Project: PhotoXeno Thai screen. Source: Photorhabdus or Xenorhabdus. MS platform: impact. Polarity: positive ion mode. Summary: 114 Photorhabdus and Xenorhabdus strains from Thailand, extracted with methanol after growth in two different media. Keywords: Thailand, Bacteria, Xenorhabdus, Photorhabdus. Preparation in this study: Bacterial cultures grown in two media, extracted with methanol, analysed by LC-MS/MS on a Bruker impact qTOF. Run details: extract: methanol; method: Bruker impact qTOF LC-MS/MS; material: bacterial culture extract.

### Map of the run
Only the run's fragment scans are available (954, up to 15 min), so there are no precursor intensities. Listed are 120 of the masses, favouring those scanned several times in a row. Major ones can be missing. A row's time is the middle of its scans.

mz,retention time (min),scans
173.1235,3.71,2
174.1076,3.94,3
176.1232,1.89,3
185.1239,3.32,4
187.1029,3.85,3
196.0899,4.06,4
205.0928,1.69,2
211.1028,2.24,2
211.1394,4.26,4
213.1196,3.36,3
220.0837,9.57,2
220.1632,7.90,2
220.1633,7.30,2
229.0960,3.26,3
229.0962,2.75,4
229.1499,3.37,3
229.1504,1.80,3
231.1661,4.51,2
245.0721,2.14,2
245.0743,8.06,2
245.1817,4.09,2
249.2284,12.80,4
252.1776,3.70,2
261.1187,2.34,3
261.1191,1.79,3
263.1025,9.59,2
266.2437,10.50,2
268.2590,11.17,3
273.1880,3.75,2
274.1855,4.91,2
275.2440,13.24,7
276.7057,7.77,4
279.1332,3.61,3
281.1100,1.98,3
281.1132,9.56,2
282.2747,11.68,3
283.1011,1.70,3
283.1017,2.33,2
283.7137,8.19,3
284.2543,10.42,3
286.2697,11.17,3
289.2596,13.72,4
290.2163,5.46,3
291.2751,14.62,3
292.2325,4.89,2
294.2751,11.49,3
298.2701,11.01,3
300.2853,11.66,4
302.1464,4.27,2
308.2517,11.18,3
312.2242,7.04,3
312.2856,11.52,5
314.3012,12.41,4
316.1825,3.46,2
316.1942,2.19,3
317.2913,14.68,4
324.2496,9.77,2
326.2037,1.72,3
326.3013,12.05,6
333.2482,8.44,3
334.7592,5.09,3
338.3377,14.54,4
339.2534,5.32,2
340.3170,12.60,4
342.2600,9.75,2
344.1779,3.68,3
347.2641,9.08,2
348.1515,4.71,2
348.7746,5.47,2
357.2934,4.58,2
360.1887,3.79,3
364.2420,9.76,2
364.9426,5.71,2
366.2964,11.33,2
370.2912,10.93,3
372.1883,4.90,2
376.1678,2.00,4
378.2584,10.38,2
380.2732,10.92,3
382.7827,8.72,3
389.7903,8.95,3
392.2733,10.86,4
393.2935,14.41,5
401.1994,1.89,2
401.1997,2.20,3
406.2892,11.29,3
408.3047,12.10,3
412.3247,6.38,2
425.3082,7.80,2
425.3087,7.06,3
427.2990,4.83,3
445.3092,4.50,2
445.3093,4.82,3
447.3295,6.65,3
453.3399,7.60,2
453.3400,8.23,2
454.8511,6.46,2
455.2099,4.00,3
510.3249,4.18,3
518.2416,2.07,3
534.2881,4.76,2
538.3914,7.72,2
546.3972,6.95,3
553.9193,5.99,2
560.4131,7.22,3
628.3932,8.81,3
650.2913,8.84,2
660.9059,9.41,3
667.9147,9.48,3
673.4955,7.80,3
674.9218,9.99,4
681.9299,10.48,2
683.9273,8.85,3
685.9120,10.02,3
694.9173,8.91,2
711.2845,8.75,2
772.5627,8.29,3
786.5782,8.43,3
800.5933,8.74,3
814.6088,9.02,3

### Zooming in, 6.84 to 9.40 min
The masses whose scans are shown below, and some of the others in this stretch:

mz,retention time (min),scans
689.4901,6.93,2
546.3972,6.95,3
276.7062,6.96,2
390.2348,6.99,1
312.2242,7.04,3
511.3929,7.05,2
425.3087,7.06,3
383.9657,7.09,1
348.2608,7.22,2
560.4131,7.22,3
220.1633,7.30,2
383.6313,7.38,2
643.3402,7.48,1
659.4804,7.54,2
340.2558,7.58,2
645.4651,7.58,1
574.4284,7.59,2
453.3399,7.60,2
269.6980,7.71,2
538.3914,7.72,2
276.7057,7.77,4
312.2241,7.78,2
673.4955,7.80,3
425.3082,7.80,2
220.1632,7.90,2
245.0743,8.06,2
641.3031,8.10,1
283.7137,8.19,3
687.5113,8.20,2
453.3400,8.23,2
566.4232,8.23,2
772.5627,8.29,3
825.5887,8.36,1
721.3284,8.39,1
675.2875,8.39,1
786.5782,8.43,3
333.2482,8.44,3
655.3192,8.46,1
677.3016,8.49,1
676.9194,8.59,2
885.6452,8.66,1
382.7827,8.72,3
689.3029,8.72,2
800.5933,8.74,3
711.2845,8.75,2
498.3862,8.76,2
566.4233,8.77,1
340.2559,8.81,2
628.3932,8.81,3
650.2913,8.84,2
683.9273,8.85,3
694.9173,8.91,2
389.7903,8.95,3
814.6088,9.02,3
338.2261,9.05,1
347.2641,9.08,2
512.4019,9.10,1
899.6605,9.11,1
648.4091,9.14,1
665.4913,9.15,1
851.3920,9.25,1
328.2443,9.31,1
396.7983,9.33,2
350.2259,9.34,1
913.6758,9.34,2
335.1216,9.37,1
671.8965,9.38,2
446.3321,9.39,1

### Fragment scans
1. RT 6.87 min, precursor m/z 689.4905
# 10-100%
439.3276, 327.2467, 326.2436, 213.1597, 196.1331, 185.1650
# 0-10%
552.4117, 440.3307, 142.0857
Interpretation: Likely formula C37H64N6O6 ([M+H]+, ion C37H65N6O6+). (p = 0.71).
Possible structures for C37H64N6O6 [M+H]+ (probability):
  CNC(C(=O)NC(C(=O)N(C)C(C(=O)N(C)C(C(=O)N(C)C(C(=O)NCCc1ccc(O)cc1)C(C)C)C(C)C)C(C)C)C(C)C)C(C)C (8%)
  CNC(C(=O)NC(C(=O)N(C)C(C(=O)N(C)C(C(=O)N(C)C(C(=O)NCC(O)c1ccccc1)C(C)C)C(C)C)C(C)C)C(C)C)C(C)C (7%)
  CNC(C(=O)NC(C(=O)N(C)C(C(=O)N(C)C(C(=O)N(C)C(C(=O)NCCc1ccccc1O)C(C)C)C(C)C)C(C)C)C(C)C)C(C)C (in silico) (5%)
  CNC(C(=O)NC(C(=O)N(C)C(C(=O)N(C)C(C(=O)N(C)C(C(=O)NCCc1cccc(O)c1)C(C)C)C(C)C)C(C)C)C(C)C)C(C)C (in silico) (3%)
  not listed (77%)
Peak assignments:
  m/z 142.0857 C7H12NO2+
  m/z 185.1650 C10H21N2O+
  m/z 196.1331 C11H18NO2+
  m/z 213.1597 C11H21N2O2+

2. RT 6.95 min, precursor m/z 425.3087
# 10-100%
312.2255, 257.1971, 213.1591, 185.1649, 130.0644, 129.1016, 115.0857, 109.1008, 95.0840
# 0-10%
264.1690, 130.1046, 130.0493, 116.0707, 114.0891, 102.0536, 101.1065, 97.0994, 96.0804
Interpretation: Low-mass fragments fit 116.0707 C5H10NO2+, 115.0857 C5H11N2O+, 102.0536 C4H8NO2+, 101.1065 C5H13N2+, 97.0994 C7H13+.

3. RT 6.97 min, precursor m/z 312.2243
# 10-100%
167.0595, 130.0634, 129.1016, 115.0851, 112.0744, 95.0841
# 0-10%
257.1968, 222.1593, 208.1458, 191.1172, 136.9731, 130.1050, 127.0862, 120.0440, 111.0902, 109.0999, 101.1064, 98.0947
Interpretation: Ion formula probably C16H30N3O3+. This ion alone may not settle the call. (p = 0.62).
Peak assignments:
  m/z 95.0841 C7H11+
  m/z 98.0947 C6H12N+
  m/z 101.1064 C5H13N2+
  m/z 109.0999 C8H13+
  m/z 111.0902 C6H11N2+
  m/z 112.0744 C6H10NO+
  m/z 115.0851 C5H11N2O+
  m/z 120.0440 C7H6NO+
  m/z 127.0862 C6H11N2O+
  m/z 130.0634 C9H8N+
  m/z 222.1593 C12H20N3O+ (C4H10O2 lost)

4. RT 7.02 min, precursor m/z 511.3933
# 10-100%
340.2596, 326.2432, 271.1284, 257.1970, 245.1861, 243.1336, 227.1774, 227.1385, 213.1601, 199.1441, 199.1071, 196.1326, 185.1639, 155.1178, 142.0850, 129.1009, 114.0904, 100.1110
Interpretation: Low-mass fragments fit 100.1110 C6H14N+.

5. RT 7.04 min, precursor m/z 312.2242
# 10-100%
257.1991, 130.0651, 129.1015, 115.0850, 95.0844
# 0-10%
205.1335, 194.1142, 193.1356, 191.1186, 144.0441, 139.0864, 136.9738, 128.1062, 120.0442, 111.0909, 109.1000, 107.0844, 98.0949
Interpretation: Low-mass fragments fit 115.0850 C5H11N2O+, 98.0949 C6H12N+. Tentative formulas, best first: C16H30N3O3+, score 0.11.

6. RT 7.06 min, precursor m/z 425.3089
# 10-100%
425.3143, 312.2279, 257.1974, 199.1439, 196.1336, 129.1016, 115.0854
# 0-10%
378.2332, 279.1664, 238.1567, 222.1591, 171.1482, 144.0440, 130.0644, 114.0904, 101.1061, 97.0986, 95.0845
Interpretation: Low-mass fragments fit 115.0854 C5H11N2O+, 101.1061 C5H13N2+.

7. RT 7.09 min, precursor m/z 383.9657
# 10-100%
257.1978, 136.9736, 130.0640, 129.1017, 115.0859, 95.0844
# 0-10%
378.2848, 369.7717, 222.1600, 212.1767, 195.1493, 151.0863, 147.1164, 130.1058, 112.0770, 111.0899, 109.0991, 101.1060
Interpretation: Low-mass fragments fit 115.0859 C5H11N2O+, 101.1060 C5H13N2+.

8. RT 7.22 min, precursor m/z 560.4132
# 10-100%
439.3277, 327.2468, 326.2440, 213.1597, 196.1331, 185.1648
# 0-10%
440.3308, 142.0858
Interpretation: [M+H]+ of C31H53N5O4; a weak lead is CNC(C(=O)NC(C(=O)N(C)C(C(=O)N(C)C(C(=O)NCCc1ccccc1)C(C)C)C(C)C)C(C)C)C(C)C or something close to it. (p = 0.55). Class: Carboxylic acids and derivatives.
Peak assignments:
  m/z 142.0858 C7H12NO2+
  m/z 185.1648 C10H21N2O+
  m/z 196.1331 C11H18NO2+
  m/z 213.1597 C11H21N2O2+

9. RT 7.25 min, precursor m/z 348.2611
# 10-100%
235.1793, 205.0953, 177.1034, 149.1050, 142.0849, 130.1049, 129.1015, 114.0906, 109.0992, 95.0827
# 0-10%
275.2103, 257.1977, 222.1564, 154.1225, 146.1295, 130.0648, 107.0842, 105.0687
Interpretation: Low-mass fragments fit 146.1295 C6H16N3O+. Tentative formulas, best first: C20H34N3O2+, score 0.25.

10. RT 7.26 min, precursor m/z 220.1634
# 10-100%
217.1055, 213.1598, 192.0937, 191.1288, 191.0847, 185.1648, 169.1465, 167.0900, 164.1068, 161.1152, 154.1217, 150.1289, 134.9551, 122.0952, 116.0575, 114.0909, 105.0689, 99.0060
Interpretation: Not annotated.

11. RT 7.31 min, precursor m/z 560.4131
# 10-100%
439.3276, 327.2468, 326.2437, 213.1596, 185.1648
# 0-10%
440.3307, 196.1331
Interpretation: [M+H]+ of C31H53N5O4; a weak lead is CNC(C(=O)NC(C(=O)N(C)C(C(=O)N(C)C(C(=O)NCCc1ccccc1)C(C)C)C(C)C)C(C)C)C(C)C or something close to it. (p = 0.55). Class: Carboxylic acids and derivatives.
Peak assignments:
  m/z 185.1648 C10H21N2O+
  m/z 196.1331 C11H18NO2+
  m/z 213.1596 C11H21N2O2+

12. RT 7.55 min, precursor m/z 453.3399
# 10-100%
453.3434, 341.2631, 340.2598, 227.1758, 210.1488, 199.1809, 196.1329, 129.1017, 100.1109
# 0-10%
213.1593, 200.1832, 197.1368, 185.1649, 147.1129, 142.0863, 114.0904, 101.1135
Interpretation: Low-mass fragments fit 100.1109 C6H14N+. Tentative formulas, best first: C24H45N4O4+, score 0.11.

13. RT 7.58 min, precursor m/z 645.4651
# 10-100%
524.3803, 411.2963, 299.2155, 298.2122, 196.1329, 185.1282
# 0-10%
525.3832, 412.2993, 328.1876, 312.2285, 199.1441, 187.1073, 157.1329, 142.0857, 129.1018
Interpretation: Likely formula C35H60N6O5 ([M+H]+, ion C35H61N6O5+). (p = 0.97). Class: Carboxylic acids and derivatives.
Peak assignments:
  m/z 142.0857 C7H12NO2+
  m/z 157.1329 C8H17N2O+
  m/z 185.1282 C9H17N2O2+
  m/z 187.1073 C8H15N2O3+
  m/z 196.1329 C11H18NO2+
  m/z 199.1441 C10H19N2O2+

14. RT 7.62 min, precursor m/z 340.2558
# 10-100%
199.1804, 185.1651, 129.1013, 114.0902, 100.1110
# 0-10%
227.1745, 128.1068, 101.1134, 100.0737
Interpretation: Ion formula probably C18H34N3O3+. May be an in-source fragment. (p = 0.70).
Peak assignments:
  m/z 100.0737 C5H10NO+
  m/z 100.1110 C6H14N+
  m/z 114.0902 C6H12NO+
  m/z 128.1068 C7H14NO+
  m/z 185.1651 C10H21N2O+
  m/z 199.1804 C11H23N2O+
  m/z 227.1745 C12H23N2O2+

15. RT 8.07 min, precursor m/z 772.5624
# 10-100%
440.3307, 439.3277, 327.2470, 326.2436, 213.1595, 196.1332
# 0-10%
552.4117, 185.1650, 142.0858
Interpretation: Likely formula C42H73N7O6 ([M+H]+, ion C42H74N7O6+). (p = 0.95). Class: Carboxylic acids and derivatives.
Possible structures for C42H73N7O6 [M+H]+ (probability):
  Rhabdopeptide O, CNC(C(=O)NC(C(=O)N(C)C(C(=O)N(C)C(C(=O)NC(C(=O)N(C)C(C(=O)NCCc1ccccc1)C(C)C)C(C)C)C(C)C)C(C)C)C(C)C)C(C)C (12%)
  CNC(C(=O)NC(C(=O)N(C)C(C(=O)N(C)C(C(=O)N(C)C(C(=O)NC(C(=O)NCCc1ccccc1)C(C)C)C(C)C)C(C)C)C(C)C)C(C)C)C(C)C (in silico) (6%)
  not listed (82%)
Peak assignments:
  m/z 142.0858 C7H12NO2+
  m/z 185.1650 C10H21N2O+
  m/z 196.1332 C11H18NO2+
  m/z 213.1595 C11H21N2O2+

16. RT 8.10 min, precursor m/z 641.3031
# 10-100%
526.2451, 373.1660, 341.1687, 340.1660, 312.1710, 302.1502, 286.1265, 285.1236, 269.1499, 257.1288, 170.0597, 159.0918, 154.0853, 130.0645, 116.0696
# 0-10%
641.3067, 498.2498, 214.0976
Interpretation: Likely formula C35H40N6O6 ([M+H]+, ion C35H41N6O6+). (p = 0.95).
Peak assignments:
  m/z 116.0696 C5H10NO2+
  m/z 130.0645 C9H8N+
  m/z 154.0853 C8H12NO2+
  m/z 159.0918 C10H11N2+
  m/z 170.0597 C11H8NO+
  m/z 526.2451 C30H32N5O4+
  m/z 641.3067 C35H41N6O6+ (precursor)

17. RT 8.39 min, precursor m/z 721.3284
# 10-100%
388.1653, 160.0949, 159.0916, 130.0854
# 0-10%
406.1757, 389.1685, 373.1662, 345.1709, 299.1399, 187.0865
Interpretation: Likely formula C40H44N6O7 ([M+H]+, ion C40H45N6O7+). (p = 0.99). Class: Carboxylic acids and derivatives.
Peak assignments:
  m/z 130.0854 C6H12NO2+
  m/z 159.0916 C10H11N2+
  m/z 187.0865 C11H11N2O+

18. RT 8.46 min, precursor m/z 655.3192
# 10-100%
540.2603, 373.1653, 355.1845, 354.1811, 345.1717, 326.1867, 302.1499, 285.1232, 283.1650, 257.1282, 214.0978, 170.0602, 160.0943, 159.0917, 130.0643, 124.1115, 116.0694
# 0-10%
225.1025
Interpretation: [M+H]+ of C36H42N6O6; a weak lead is Xeneprotide B, CC(C)CC(=O)NC1C(=O)NC(Cc2c[nH]c3ccccc23)C(=O)NC(Cc2c[nH]c3ccccc23)C(=O)N2CCCC2C(=O)OC1C or something close to it. (p = 0.51). Class: Peptidomimetics.
Peak assignments:
  m/z 116.0694 C5H10NO2+
  m/z 124.1115 C8H14N+
  m/z 130.0643 C9H8N+
  m/z 159.0917 C10H11N2+
  m/z 170.0602 C11H8NO+
  m/z 225.1025 C14H13N2O+
  m/z 540.2603 C31H34N5O4+

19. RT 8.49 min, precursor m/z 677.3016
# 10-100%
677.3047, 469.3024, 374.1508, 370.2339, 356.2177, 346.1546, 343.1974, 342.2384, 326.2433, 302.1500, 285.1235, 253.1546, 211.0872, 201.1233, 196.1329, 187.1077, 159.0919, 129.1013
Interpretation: Appears at about the same time as scan 18, and the two masses fit one molecule, C36H42N6O6, as [M+H]+ there and [M+Na]+ here. That would make the ion C36H42N6NaO6+.
Peak assignments:
  m/z 159.0919 C10H11N2+
  m/z 196.1329 C11H18NO2+
  m/z 211.0872 C13H11N2O+
  m/z 677.3047 C36H42N6NaO6+ (precursor)

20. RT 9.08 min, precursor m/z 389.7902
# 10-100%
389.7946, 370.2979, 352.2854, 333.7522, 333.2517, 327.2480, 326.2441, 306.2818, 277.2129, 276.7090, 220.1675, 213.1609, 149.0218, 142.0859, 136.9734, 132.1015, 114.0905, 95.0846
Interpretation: Unknown.

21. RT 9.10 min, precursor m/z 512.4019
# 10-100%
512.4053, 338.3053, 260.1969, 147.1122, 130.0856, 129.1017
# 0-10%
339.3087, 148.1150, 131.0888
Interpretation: Likely formula C28H53N3O5 ([M+H]+, ion C28H54N3O5+). (p = 0.83).
Peak assignments:
  m/z 130.0856 C6H12NO2+
  m/z 147.1122 C6H15N2O2+
  m/z 338.3053 C21H40NO2+
  m/z 512.4053 C28H54N3O5+ (precursor)

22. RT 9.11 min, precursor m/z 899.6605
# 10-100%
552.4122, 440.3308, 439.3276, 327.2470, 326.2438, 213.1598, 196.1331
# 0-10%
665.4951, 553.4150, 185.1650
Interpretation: [M+H]+ of C49H86N8O7; a weak lead is CNC(C(=O)NC(C(=O)N(C)C(C(=O)N(C)C(C(=O)N(C)C(C(=O)N(C)C(C(=O)N(C)C(C(=O)NCCc1ccccc1)C(C)C)C(C)C)C(C)C)C(C)C)C(C)C)C(C)C)C(C)C or something close to it. (p = 0.64).
Peak assignments:
  m/z 185.1650 C10H21N2O+
  m/z 196.1331 C11H18NO2+
  m/z 213.1598 C11H21N2O2+

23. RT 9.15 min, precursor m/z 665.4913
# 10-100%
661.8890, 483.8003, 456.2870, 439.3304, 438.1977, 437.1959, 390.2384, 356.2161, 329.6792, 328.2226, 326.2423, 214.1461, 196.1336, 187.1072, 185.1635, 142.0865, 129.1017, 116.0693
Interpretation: Low-mass fragments fit 116.0693 C5H10NO2+.

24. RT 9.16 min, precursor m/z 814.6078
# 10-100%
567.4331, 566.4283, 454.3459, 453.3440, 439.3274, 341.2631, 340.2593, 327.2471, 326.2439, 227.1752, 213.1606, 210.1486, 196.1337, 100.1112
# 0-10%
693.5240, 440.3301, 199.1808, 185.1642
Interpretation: Ion formula probably C45H80N7O6+. (p = 0.51).
Peak assignments:
  m/z 100.1112 C6H14N+
  m/z 185.1642 C10H21N2O+
  m/z 196.1337 C11H18NO2+
  m/z 199.1808 C11H23N2O+
  m/z 210.1486 C12H20NO2+
  m/z 227.1752 C12H23N2O2+

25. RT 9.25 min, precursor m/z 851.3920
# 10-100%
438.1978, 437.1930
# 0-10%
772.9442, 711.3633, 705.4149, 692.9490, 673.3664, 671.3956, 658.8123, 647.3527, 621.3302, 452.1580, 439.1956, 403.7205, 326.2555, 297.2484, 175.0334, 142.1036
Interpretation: Ion formula probably C48H60NaO12+. A better scan would help confirm this. (p = 0.77)

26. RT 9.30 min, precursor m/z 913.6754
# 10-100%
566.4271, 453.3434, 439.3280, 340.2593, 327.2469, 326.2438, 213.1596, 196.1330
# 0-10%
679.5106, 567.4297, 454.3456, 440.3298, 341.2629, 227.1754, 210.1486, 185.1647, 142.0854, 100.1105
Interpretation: Likely formula C50H88N8O7 ([M+H]+, ion C50H89N8O7+). A better scan would help confirm this. (p = 0.73).
Possible structures for C50H88N8O7 [M+H]+ (probability):
  CC(C)C(NC(=O)C(C(C)C)N(C)C)C(=O)N(C)C(C(=O)N(C)C(C(=O)N(C)C(C(=O)N(C)C(C(=O)N(C)C(C(=O)NCCc1ccccc1)C(C)C)C(C)C)C(C)C)C(C)C)C(C)C (in silico) (10%)
  CNC(CC(C)C)C(=O)N(C)C(C(=O)NC(C(=O)N(C)C(C(=O)N(C)C(C(=O)N(C)C(C(=O)N(C)C(C(=O)NCCc1ccccc1)C(C)C)C(C)C)C(C)C)C(C)C)C(C)C)C(C)C (5%)
  not listed (85%)
Peak assignments:
  m/z 100.1105 C6H14N+
  m/z 142.0854 C7H12NO2+
  m/z 185.1647 C10H21N2O+
  m/z 196.1330 C11H18NO2+
  m/z 210.1486 C12H20NO2+
  m/z 213.1596 C11H21N2O2+

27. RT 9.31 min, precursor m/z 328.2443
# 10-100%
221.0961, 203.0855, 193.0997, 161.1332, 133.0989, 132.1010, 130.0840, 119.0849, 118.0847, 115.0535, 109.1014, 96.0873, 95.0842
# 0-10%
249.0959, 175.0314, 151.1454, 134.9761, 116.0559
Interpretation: Ion formula probably C18H34NO4+. A better scan would help confirm this. (p = 0.76).
Peak assignments:
  m/z 95.0842 C7H11+
  m/z 109.1014 C8H13+
  m/z 115.0535 C9H7+
  m/z 118.0847 C5H12NO2+
  m/z 119.0849 C9H11+
  m/z 130.0840 C6H12NO2+
  m/z 132.1010 C6H14NO2+
  m/z 133.0989 C10H13+
  m/z 151.1454 C11H19+
  m/z 161.1332 C12H17+

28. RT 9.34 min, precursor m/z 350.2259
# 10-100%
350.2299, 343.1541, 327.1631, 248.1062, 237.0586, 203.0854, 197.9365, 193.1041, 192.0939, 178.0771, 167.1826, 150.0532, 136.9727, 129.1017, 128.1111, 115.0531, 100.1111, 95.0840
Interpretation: Ion formula probably C18H33NNaO4+. This ion alone may not settle the call. Some main peaks are unassigned, so the spectrum may be mixed.

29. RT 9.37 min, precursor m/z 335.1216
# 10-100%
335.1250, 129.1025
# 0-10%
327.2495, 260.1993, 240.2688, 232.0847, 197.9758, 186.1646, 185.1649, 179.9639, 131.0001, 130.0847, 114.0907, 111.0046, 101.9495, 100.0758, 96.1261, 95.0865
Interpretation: Likely formula C16H18N2O6 ([M+H]+, ion C16H19N2O6+).

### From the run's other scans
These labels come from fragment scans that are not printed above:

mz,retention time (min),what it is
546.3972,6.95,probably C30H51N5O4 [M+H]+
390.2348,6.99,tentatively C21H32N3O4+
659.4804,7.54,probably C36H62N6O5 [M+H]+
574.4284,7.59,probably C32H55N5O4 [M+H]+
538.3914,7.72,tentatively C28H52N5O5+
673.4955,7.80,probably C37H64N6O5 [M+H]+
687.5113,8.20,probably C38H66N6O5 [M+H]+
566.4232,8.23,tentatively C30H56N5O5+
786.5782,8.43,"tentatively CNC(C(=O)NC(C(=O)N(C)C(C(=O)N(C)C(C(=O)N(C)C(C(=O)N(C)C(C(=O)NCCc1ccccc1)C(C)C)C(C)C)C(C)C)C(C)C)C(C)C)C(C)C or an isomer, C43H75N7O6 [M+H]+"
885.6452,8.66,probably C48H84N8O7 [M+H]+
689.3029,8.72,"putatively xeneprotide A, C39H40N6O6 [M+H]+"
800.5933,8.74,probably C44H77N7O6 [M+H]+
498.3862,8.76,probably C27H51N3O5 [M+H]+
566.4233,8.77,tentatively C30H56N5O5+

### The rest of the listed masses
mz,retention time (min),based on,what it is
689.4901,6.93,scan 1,probably C37H64N6O6 [M+H]+
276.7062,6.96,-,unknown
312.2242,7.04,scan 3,tentatively C16H30N3O3+
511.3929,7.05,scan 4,unknown
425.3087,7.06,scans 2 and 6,unknown
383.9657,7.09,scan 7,unknown
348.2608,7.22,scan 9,unknown
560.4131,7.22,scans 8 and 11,"tentatively CNC(C(=O)NC(C(=O)N(C)C(C(=O)N(C)C(C(=O)NCCc1ccccc1)C(C)C)C(C)C)C(C)C)C(C)C or an isomer, C31H53N5O4 [M+H]+"
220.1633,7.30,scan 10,unknown
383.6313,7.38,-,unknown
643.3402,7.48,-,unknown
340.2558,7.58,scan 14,tentatively C18H34N3O3+
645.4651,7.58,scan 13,probably C35H60N6O5 [M+H]+
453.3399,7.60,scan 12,unknown
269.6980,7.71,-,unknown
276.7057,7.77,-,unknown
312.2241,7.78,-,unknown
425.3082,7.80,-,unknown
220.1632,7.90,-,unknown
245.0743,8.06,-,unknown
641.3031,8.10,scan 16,probably C35H40N6O6 [M+H]+
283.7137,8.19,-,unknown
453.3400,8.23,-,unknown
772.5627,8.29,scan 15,probably C42H73N7O6 [M+H]+
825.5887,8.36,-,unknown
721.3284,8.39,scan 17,probably C40H44N6O7 [M+H]+
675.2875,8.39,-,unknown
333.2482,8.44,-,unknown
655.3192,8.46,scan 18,"tentatively Xeneprotide B or an isomer, C36H42N6O6 [M+H]+"
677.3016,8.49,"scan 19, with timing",probably [M+Na]+ of the molecule that gives 655.3192 (tentatively Xeneprotide B or an isomer)
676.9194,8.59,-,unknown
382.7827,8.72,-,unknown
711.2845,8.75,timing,probably [M+Na]+ of the molecule that gives 689.3029 (putatively xeneprotide A)
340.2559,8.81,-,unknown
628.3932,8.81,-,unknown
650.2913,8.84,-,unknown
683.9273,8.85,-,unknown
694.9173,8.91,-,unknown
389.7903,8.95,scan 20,unknown
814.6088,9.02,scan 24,tentatively C45H80N7O6+
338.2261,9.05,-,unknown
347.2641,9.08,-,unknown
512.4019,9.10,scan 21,probably C28H53N3O5 [M+H]+
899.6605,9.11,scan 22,"tentatively CNC(C(=O)NC(C(=O)N(C)C(C(=O)N(C)C(C(=O)N(C)C(C(=O)N(C)C(C(=O)N(C)C(C(=O)NCCc1ccccc1)C(C)C)C(C)C)C(C)C)C(C)C)C(C)C)C(C)C)C(C)C or an isomer, C49H86N8O7 [M+H]+"
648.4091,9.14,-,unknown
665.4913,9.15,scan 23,unknown
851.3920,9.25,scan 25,tentatively C48H60NaO12+
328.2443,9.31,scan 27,tentatively C18H34NO4+
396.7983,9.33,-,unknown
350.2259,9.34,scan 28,tentatively C18H33NNaO4+ (the spectrum may be mixed)
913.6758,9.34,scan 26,probably C50H88N8O7 [M+H]+
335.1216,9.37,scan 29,probably C16H18N2O6 [M+H]+
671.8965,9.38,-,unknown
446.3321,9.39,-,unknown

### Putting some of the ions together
- At 8.46 min, 2 masses probably come from one molecule, tentatively Xeneprotide B or an isomer (C36H42N6O6): 655.3192 [M+H]+ and 677.3016 [M+Na]+.
- At 8.72 min, 2 masses probably come from one molecule, putatively xeneprotide A (C39H40N6O6): 689.3029 [M+H]+ and 711.2845 [M+Na]+.